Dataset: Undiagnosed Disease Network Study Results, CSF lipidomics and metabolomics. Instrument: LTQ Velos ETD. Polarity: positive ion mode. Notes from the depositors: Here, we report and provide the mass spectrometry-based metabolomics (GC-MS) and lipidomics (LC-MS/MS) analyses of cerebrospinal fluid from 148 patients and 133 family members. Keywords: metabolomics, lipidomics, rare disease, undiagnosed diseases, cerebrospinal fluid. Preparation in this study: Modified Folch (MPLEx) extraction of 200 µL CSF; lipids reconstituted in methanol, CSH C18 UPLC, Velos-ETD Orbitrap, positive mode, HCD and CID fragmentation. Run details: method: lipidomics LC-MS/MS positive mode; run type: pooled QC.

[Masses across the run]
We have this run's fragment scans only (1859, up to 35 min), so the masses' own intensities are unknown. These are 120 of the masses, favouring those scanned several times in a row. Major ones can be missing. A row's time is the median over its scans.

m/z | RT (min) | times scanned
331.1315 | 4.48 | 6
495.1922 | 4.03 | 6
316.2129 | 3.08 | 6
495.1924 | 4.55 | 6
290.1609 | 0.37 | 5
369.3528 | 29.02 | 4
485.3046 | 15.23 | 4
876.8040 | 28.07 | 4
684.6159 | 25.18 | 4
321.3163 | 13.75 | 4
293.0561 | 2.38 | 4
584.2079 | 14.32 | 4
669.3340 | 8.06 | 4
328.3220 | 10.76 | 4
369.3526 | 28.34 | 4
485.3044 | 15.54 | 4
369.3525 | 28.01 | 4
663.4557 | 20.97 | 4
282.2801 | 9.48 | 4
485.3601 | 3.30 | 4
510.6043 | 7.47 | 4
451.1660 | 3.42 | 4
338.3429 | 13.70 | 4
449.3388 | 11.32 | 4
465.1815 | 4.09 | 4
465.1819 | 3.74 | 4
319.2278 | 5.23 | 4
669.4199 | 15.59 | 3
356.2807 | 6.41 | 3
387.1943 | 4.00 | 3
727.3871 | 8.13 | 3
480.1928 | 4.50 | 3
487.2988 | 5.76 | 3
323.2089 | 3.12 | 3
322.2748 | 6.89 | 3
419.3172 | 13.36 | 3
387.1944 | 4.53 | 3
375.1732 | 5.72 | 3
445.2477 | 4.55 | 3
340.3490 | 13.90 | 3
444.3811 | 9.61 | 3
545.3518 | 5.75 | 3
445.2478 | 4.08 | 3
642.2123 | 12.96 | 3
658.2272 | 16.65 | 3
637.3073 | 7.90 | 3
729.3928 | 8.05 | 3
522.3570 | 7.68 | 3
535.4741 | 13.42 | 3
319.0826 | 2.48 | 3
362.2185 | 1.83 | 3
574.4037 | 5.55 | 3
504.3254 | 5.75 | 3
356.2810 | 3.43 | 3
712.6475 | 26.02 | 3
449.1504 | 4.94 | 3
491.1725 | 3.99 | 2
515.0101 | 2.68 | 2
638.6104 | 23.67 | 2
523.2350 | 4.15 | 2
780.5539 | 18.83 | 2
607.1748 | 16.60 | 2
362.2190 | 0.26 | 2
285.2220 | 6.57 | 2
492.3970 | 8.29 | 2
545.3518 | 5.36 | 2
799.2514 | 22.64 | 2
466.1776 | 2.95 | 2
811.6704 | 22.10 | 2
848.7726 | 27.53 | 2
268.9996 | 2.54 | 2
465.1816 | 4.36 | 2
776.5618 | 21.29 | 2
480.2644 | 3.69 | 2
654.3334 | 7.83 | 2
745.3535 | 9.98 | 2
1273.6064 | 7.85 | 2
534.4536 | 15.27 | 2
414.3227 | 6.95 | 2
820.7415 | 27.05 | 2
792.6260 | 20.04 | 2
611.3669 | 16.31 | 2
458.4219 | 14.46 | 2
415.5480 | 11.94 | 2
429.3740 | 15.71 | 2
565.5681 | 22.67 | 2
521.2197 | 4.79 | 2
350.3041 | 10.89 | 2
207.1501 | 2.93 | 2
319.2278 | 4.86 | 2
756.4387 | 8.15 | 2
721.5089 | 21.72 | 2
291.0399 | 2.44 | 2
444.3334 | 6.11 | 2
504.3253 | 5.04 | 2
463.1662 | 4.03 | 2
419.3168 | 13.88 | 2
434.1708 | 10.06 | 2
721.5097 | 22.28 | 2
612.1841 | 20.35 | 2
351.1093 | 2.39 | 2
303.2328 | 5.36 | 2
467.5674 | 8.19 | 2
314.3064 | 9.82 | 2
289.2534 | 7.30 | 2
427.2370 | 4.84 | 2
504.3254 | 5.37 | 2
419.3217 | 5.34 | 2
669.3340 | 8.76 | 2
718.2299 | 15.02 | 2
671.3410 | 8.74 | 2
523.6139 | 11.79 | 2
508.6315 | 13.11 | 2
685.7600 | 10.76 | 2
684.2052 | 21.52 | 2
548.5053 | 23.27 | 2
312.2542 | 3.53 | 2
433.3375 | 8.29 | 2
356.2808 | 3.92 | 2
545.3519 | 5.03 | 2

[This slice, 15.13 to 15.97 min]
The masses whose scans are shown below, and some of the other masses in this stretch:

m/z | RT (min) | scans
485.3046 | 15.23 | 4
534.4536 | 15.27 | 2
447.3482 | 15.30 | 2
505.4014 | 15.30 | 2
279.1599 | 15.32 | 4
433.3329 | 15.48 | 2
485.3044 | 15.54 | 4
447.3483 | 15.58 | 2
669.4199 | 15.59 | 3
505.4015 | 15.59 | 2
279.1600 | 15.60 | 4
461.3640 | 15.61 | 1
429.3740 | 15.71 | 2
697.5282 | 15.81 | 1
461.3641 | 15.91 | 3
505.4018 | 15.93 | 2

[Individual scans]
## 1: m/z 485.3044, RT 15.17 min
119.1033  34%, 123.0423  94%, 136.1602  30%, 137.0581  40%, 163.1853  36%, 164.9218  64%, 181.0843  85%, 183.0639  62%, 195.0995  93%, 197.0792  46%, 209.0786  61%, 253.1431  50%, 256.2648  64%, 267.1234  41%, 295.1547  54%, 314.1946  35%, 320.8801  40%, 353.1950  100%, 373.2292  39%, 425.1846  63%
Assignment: Ion formula probably C28H46KO4+. This ion alone may not settle the call.

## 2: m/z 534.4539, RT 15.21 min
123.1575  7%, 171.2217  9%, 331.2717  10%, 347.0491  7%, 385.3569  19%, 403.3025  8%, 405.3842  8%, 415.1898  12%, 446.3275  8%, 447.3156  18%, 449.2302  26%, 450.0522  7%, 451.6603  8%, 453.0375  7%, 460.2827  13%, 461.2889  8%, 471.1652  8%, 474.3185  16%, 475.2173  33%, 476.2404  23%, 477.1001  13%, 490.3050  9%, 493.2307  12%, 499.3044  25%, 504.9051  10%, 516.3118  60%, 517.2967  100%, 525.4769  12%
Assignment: Ion formula probably C33H60NO4+. This scan alone may not settle the call. Much of the strong signal is not assigned to this ion.

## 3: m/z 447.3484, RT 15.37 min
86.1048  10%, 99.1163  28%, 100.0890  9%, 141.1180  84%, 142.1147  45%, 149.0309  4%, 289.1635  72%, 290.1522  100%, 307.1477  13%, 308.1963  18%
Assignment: Ion formula probably C28H47O4+. Much of the strong signal is not assigned to this ion.

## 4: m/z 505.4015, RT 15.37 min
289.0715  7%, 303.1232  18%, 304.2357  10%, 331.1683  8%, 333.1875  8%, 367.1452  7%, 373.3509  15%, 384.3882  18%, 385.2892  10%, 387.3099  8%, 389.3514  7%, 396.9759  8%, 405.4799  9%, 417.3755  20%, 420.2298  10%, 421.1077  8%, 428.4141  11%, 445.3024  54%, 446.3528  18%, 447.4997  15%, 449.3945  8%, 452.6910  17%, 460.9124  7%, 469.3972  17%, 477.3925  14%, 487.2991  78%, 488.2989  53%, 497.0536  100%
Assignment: Ion formula probably C30H53N2O4+. This scan alone may not settle the call. Much of the strong signal is not assigned to this ion.

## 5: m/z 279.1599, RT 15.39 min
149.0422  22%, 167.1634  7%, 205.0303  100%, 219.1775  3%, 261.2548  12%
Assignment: Ion formula probably C16H23O4+. Much of the strong signal is not assigned to this ion.

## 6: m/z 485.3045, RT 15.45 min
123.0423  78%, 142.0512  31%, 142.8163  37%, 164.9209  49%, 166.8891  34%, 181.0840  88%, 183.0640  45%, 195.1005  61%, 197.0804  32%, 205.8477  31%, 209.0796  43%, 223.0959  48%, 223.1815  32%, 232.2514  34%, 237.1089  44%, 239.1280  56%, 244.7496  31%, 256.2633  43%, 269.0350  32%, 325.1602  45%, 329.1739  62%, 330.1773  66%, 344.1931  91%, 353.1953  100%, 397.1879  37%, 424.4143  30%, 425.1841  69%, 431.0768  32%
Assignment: Ion formula probably C28H46KO4+. This ion alone may not settle the call.

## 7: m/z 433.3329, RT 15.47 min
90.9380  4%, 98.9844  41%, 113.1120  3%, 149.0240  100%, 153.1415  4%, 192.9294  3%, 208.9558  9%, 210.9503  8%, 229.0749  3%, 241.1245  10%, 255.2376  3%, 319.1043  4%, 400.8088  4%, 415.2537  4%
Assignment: Ion formula probably C27H45O4+.
Candidates for C27H44O4 [M+H]+, with the chance of each:
  2-O-decyl 1-O-nonyl benzene-1,2-dicarboxylate, CCCCCCCCCCOC(=O)c1ccccc1C(=O)OCCCCCCCCC, p=0.16
  none of these, p=0.84
Assigned peaks:
  m/z 149.0240 C8H5O3+

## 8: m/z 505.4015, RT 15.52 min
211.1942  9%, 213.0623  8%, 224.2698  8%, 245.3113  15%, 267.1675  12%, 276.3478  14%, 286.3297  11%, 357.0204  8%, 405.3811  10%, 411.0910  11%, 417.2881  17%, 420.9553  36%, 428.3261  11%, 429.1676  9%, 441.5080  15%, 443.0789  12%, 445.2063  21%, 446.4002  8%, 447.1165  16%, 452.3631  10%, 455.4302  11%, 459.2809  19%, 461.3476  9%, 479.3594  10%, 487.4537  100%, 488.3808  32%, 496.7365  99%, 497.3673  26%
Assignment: Ion formula probably C30H53N2O4+. This scan alone may not settle the call.

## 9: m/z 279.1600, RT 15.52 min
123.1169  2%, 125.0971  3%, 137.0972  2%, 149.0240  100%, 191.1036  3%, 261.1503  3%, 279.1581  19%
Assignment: Tentatively Dibutyl phthalate, CCCCOC(=O)c1ccccc1C(=O)OCCCC or a related isomer (C16H22O4, [M+H]+). Likely class: Benzene and substituted derivatives.
Assigned peaks:
  m/z 149.0240 C8H5O3+
  m/z 279.1581 precursor

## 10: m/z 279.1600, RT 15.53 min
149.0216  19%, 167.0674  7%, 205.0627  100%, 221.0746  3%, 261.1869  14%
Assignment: Composition C16H23O4+; not identified further. This scan alone may not settle the call. Much of the strong signal is not assigned to this ion.

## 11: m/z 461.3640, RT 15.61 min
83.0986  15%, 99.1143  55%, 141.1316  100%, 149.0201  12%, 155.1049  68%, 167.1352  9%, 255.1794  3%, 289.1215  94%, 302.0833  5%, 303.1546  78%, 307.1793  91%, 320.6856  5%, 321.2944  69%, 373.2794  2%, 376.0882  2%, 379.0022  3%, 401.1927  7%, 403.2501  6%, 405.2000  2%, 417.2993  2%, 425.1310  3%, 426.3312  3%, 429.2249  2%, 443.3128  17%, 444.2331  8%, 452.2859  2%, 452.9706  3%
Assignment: Composition C29H49O4+; not identified further. This scan alone may not settle the call. Much of the strong signal is not assigned to this ion.

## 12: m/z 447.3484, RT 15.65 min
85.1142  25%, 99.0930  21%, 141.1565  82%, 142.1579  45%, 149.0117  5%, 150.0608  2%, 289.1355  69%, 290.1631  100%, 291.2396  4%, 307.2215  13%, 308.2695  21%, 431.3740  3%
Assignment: Ion formula probably C28H47O4+. This scan alone may not settle the call. Much of the strong signal is not assigned to this ion.

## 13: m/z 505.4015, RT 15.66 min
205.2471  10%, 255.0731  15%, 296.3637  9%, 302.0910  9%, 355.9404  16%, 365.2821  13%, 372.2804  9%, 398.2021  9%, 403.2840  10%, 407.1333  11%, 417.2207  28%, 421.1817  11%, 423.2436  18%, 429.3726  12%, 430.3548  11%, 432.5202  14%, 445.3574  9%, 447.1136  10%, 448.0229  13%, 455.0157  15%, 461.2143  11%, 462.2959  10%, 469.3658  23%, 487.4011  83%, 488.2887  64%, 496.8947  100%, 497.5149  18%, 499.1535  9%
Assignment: Ion formula probably C30H53N2O4+. This scan alone may not settle the call.

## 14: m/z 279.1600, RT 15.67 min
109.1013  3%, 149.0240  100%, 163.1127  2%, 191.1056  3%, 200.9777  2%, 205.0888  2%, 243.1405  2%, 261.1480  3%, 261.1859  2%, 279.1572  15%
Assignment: Tentatively Dibutyl phthalate, CCCCOC(=O)c1ccccc1C(=O)OCCCC or a related isomer (C16H22O4, [M+H]+). Likely class: Benzene and substituted derivatives.
Assigned peaks:
  m/z 149.0240 C8H5O3+
  m/z 279.1572 precursor

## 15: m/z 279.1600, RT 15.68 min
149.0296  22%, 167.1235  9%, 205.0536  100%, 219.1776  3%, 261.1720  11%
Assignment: Composition C16H23O4+; not identified further. This scan alone may not settle the call. Much of the strong signal is not assigned to this ion.

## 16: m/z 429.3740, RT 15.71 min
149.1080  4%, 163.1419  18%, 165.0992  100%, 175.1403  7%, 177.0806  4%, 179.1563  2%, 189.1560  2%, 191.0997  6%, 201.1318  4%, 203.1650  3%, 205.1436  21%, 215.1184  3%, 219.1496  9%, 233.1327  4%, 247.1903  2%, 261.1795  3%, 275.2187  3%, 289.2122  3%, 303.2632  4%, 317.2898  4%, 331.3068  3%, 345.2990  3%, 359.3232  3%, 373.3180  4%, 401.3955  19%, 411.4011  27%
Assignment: Ion formula probably C29H49O2+. This scan alone may not settle the call. Much of the strong signal is not assigned to this ion.

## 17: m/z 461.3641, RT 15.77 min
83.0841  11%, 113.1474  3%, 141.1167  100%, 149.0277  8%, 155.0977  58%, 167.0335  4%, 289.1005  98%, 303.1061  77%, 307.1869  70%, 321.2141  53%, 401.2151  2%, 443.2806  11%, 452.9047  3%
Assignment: Composition C29H49O4+; not identified further. This scan alone may not settle the call. Much of the strong signal is not assigned to this ion.

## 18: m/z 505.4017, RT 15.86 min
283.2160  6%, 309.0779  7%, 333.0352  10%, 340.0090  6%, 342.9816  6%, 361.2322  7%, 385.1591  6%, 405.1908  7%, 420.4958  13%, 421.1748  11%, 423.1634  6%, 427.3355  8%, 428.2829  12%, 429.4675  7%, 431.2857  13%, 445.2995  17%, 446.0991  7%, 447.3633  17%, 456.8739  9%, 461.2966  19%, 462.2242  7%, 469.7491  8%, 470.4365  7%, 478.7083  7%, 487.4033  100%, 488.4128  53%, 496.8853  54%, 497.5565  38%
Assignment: Ion formula probably C30H53N2O4+. This scan alone may not settle the call. Much of the strong signal is not assigned to this ion.

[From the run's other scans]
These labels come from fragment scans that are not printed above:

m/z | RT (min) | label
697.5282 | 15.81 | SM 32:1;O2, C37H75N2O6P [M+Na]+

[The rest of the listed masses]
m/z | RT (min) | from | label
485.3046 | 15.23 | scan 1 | tentatively C28H46KO4+
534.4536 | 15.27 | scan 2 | tentatively C33H60NO4+ (the spectrum may be mixed)
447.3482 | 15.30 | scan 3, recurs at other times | tentatively C28H47O4+ (the spectrum may be mixed) (perhaps background, or a peak's tail)
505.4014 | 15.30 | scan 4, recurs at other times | tentatively C30H53N2O4+ (the spectrum may be mixed) (perhaps background, or a peak's tail)
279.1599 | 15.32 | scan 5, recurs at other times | tentatively C16H23O4+ (the spectrum may be mixed) (perhaps background, or a peak's tail)
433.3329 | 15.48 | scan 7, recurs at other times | tentatively C27H45O4+ (perhaps background, or a peak's tail)
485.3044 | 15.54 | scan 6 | tentatively C28H46KO4+
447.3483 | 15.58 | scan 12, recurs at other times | tentatively C28H47O4+ (the spectrum may be mixed) (perhaps background, or a peak's tail)
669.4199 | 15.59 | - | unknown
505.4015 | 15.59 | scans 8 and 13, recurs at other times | tentatively C30H53N2O4+ (perhaps background, or a peak's tail)
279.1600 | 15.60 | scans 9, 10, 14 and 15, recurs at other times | tentatively Dibutyl phthalate or an isomer, C16H22O4 [M+H]+, usually a lab contaminant (perhaps background, or a peak's tail)
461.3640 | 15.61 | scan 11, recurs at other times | probably C29H49O4+ (the spectrum may be mixed) (perhaps background, or a peak's tail)
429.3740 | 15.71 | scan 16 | tentatively C29H49O2+ (the spectrum may be mixed)
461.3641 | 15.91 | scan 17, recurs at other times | probably C29H49O4+ (the spectrum may be mixed) (perhaps background, or a peak's tail)
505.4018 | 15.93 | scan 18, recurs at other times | tentatively C30H53N2O4+ (the spectrum may be mixed) (perhaps background, or a peak's tail)